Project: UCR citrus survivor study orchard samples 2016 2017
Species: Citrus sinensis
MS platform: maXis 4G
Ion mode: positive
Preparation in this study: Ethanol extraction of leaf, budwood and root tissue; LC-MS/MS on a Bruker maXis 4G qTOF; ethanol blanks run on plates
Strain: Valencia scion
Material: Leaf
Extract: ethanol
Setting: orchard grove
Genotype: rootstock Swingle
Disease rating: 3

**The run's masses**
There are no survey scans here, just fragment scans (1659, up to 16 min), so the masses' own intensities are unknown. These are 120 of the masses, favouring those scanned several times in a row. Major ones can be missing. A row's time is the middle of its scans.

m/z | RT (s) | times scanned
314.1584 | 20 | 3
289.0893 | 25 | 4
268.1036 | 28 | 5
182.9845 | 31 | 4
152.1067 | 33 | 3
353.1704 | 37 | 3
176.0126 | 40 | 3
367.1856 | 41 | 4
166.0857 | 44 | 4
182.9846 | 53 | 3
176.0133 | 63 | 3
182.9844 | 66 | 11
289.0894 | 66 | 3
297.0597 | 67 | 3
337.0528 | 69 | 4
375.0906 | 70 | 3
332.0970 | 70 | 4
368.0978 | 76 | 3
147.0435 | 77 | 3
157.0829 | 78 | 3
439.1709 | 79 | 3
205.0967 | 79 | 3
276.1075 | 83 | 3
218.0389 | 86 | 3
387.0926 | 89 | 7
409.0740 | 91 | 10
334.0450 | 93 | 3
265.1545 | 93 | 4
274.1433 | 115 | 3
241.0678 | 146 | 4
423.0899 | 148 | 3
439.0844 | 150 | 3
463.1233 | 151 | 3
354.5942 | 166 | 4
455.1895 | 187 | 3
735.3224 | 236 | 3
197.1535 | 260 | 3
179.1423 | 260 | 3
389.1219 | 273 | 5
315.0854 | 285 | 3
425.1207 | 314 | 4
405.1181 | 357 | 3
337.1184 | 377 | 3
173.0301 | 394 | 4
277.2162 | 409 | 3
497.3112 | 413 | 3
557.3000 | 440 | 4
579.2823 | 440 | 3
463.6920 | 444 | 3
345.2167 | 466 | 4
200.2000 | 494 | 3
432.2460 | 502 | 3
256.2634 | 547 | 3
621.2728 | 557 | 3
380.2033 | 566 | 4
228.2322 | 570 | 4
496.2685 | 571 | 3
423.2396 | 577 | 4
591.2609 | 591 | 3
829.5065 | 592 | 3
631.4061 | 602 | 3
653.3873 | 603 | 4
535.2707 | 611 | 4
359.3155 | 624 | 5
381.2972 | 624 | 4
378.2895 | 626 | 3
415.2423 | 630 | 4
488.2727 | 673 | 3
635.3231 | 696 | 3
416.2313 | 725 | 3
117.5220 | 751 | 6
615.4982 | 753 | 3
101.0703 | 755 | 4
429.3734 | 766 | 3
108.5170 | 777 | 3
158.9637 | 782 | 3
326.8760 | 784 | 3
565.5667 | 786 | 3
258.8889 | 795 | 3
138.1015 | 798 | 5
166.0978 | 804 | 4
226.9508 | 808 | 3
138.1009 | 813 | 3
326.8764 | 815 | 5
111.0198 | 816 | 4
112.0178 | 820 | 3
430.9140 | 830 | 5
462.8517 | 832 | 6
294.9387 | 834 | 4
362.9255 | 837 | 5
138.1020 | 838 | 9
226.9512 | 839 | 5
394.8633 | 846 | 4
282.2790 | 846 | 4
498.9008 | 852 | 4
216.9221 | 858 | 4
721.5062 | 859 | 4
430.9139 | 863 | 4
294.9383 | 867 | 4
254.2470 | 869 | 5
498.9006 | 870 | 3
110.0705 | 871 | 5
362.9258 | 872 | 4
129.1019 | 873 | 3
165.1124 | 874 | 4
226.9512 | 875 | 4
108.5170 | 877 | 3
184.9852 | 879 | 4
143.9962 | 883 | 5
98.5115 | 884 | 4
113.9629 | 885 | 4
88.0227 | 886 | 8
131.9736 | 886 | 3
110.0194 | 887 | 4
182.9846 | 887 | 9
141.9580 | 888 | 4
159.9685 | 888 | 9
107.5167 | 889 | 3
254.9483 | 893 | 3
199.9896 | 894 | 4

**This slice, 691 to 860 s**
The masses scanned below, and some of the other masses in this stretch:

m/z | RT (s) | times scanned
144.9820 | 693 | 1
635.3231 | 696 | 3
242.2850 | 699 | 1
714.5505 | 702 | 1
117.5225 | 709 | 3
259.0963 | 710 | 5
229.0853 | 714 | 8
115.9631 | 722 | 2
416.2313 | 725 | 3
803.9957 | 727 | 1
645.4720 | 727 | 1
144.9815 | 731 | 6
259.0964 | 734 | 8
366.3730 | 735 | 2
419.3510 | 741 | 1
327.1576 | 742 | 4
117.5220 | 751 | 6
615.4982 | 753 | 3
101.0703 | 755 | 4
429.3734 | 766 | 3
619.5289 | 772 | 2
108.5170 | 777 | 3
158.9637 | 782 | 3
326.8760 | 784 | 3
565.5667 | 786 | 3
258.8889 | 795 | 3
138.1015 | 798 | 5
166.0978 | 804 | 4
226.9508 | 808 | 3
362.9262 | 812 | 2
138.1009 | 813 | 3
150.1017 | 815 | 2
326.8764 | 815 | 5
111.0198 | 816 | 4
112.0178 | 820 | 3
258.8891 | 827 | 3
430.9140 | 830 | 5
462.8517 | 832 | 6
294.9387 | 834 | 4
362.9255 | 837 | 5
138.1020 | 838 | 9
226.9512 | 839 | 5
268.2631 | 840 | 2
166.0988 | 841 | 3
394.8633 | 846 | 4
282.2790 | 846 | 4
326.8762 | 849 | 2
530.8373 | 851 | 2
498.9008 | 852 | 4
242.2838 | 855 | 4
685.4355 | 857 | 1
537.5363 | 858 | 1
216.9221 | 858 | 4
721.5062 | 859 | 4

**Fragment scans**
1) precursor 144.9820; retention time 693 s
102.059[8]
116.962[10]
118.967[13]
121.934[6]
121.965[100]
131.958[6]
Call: Likely inorganic or metal-containing ion.

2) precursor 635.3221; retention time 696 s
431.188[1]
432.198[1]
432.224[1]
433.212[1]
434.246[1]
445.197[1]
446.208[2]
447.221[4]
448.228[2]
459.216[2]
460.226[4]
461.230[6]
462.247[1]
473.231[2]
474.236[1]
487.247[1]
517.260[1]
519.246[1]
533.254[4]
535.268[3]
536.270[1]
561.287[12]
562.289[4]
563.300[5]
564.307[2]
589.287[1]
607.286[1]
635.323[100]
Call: Best ion formula, uncertain: C35H48NaO9+. A better scan would help confirm this.
Annotated peaks: 445.197: C26H30NaO5+ (C9H18O4 lost); 459.216: C27H32NaO5+ (C8H16O4 lost); 473.231: C28H34NaO5+ (C7H14O4 lost); 487.247: C29H36NaO5+ (C6H12O4 lost); 561.287: C34H41O7+; 607.286: C33H44NaO9+ (C2H4 lost); 635.323: C35H48NaO9+ (precursor)

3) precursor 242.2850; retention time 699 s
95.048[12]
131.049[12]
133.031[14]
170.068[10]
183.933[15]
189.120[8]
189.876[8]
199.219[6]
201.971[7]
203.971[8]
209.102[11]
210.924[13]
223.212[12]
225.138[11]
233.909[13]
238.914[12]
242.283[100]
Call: Best ion formula, uncertain: C16H36N+. A better scan would help confirm this. Some main peaks are unassigned, so the spectrum may be mixed.

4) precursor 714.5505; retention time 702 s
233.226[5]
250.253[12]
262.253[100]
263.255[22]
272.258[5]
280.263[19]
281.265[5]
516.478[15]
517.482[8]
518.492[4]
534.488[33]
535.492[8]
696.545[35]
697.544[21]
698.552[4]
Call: Tentatively the lipid HexCer 34:2;O3 (C40H75NO9, [M+H]+).
Annotated peaks: 233.226: C17H29+; 250.253: C17H32N+; 262.253: C18H32N+; 272.258: C16H34NO2+; 280.263: C18H34NO+; 516.478: C34H62NO2+ (C6H14O7 lost); 517.482: C31H65O5+ (C9H11NO4 lost); 518.492: C34H64NO2+ (C6H12O7 lost); 534.488: C34H64NO3+ (C6H12O6 lost); 696.545: C40H74NO8+ (H2O lost)

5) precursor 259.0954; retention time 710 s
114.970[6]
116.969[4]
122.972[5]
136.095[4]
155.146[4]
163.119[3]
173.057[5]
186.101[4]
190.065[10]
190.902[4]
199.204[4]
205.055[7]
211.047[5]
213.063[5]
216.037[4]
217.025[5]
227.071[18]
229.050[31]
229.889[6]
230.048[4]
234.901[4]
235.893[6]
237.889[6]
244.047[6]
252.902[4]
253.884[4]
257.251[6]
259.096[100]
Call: Composition C15H15O4+; not identified further. A better scan would help confirm this.

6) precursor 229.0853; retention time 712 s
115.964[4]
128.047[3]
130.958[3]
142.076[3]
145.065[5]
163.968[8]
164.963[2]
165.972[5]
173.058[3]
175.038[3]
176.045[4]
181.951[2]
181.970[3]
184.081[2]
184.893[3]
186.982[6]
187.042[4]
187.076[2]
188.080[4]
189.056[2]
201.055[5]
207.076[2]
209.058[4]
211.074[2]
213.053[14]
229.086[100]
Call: Best ion formula, uncertain: C14H13O3+.

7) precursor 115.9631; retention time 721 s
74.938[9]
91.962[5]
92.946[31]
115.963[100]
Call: Likely inorganic or metal-containing ion.

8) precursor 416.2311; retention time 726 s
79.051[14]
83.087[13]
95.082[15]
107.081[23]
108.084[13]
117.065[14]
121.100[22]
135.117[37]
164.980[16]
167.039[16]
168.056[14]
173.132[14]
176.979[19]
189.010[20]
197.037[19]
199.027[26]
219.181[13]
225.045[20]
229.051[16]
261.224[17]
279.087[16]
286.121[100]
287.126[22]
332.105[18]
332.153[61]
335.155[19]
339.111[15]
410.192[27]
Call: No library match. No confident formula. By mass alone: 173.132 C13H17+, 135.117 C10H15+, 117.065 C4H9N2O2+, 83.087 C6H11+.

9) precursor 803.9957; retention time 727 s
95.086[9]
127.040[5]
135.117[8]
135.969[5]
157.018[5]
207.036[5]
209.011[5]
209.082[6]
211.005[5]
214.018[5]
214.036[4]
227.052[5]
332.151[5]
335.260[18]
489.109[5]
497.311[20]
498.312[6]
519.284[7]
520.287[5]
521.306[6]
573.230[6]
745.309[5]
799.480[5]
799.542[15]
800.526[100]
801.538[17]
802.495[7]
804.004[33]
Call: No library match. No confident formula. By mass alone: 135.117 C10H15+, 95.086 C7H11+.

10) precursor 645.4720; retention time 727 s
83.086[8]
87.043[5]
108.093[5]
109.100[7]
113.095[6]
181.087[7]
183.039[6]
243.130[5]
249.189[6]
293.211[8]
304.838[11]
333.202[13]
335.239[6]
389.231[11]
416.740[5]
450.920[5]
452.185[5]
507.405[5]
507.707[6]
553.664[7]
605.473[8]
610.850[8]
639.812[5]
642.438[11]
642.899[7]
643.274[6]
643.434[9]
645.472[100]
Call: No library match. No confident formula. By mass alone: 87.043 C4H7O2+, 83.086 C6H11+.

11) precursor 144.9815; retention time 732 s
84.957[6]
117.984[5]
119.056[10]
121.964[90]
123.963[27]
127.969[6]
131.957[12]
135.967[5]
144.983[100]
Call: Likely inorganic or metal-containing ion.

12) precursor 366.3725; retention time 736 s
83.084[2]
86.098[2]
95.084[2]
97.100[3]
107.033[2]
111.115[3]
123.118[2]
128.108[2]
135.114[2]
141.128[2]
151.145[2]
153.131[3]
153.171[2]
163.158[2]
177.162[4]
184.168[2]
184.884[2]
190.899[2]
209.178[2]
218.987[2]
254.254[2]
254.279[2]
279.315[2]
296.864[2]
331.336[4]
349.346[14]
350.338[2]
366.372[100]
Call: Tentatively the lipid FA 24:1 amide (C24H47NO, [M+H]+).

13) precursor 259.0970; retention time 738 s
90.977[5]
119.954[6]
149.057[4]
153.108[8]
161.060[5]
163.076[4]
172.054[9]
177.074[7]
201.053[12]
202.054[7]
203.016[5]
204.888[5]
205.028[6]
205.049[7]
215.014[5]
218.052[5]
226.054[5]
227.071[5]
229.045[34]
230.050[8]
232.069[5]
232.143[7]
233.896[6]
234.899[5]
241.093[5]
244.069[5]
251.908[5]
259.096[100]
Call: Best ion formula, uncertain: C15H15O4+.

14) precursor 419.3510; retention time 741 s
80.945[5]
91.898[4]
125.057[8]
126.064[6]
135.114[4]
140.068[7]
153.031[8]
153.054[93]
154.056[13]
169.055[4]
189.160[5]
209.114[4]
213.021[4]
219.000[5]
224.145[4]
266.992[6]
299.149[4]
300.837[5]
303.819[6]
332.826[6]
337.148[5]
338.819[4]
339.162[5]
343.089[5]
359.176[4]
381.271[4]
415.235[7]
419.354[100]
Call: Best ion formula, uncertain: C27H47O3+.
Annotated peaks: 153.054: C8H9O3+; 419.354: C27H47O3+ (precursor)

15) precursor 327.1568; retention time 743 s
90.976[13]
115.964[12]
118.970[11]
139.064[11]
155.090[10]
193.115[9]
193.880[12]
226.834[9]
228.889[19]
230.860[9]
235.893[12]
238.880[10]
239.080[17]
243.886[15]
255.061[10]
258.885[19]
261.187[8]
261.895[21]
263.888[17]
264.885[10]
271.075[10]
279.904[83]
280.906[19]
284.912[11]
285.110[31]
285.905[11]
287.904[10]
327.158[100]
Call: Best ion formula, uncertain: C20H23O4+. A better scan would help confirm this. Some main peaks are unassigned, so the spectrum may be mixed.

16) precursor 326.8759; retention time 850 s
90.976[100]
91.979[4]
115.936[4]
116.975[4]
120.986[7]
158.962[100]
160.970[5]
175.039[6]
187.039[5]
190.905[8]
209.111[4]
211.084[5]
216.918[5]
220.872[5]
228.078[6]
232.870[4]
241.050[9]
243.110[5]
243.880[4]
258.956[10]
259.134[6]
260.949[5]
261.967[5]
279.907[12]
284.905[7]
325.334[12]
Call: Likely inorganic or metal-containing ion.

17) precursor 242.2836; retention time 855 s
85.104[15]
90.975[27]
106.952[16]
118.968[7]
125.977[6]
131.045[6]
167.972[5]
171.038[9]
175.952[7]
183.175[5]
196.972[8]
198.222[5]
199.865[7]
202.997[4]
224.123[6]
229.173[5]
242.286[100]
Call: Best ion formula, uncertain: C16H36N+.

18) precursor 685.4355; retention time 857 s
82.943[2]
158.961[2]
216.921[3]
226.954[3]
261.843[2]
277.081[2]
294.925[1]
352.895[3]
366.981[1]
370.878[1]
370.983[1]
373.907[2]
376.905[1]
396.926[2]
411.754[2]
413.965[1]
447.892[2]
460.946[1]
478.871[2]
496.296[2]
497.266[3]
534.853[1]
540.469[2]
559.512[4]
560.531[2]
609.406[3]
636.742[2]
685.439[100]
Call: Composition C42H63NaO4P+; not identified further. This ion alone may not settle the call.

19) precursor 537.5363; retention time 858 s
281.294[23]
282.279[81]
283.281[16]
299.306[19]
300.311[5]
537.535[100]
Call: [M+H]+ of C34H68N2O2; a weak lead is N-[2-(hexadecanoylamino)ethyl]hexadecanamide, CCCCCCCCCCCCCCCC(=O)NCCNC(=O)CCCCCCCCCCCCCCC or something close to it. Likely class: Fatty Acyls.
Annotated peaks: 281.294: C18H37N2+; 282.279: C18H36NO+; 299.306: C18H39N2O+; 537.535: C34H69N2O2+ (precursor)

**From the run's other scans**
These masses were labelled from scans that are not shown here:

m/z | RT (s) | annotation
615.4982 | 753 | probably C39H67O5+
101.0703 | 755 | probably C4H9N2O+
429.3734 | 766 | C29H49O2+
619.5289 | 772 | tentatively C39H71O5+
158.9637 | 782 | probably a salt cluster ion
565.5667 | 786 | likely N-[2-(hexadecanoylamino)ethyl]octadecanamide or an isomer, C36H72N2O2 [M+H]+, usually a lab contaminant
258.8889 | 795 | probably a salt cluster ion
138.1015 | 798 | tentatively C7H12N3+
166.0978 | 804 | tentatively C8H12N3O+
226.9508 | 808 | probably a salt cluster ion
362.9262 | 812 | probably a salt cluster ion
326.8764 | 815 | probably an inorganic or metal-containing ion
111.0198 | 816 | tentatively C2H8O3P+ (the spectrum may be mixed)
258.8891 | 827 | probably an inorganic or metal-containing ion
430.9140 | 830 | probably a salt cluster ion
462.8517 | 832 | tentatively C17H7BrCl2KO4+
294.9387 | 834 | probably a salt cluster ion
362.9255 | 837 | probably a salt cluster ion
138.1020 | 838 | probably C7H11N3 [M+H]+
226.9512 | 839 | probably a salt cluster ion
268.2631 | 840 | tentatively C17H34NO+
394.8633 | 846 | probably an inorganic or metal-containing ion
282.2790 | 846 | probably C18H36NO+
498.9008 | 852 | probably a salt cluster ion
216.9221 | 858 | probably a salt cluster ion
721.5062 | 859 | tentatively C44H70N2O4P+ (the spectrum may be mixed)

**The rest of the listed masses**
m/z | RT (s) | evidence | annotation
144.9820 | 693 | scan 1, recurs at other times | probably an inorganic or metal-containing ion (perhaps background, or a peak's tail)
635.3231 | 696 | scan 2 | tentatively C35H48NaO9+
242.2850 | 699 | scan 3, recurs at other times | tentatively C16H36N+ (the spectrum may be mixed) (perhaps background, or a peak's tail)
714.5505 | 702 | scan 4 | tentatively HexCer 34:2;O3, C40H75NO9 [M+H]+
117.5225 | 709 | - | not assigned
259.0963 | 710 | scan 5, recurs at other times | probably C15H15O4+ (perhaps background, or a peak's tail)
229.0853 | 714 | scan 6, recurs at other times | tentatively C14H13O3+ (perhaps background, or a peak's tail)
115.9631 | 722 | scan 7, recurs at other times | probably an inorganic or metal-containing ion (perhaps background, or a peak's tail)
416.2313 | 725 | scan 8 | not assigned
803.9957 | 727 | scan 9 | not assigned
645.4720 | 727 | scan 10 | not assigned
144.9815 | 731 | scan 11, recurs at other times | probably an inorganic or metal-containing ion (perhaps background, or a peak's tail)
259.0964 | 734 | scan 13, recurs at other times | tentatively C15H15O4+ (perhaps background, or a peak's tail)
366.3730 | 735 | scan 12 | tentatively FA 24:1 amide, C24H47NO [M+H]+, usually a lab contaminant
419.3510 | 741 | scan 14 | tentatively C27H47O3+
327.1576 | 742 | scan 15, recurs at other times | tentatively C20H23O4+ (the spectrum may be mixed) (perhaps background, or a peak's tail)
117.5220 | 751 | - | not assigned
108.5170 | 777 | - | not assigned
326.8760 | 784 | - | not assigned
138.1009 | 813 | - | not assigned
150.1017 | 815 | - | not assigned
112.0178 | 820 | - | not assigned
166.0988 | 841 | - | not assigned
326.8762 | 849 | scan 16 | probably an inorganic or metal-containing ion
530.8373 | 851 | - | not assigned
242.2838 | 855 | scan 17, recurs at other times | tentatively C16H36N+ (perhaps background, or a peak's tail)
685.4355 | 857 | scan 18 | probably C42H63NaO4P+
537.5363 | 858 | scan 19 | tentatively N-[2-(hexadecanoylamino)ethyl]hexadecanamide or an isomer, C34H68N2O2 [M+H]+, usually a lab contaminant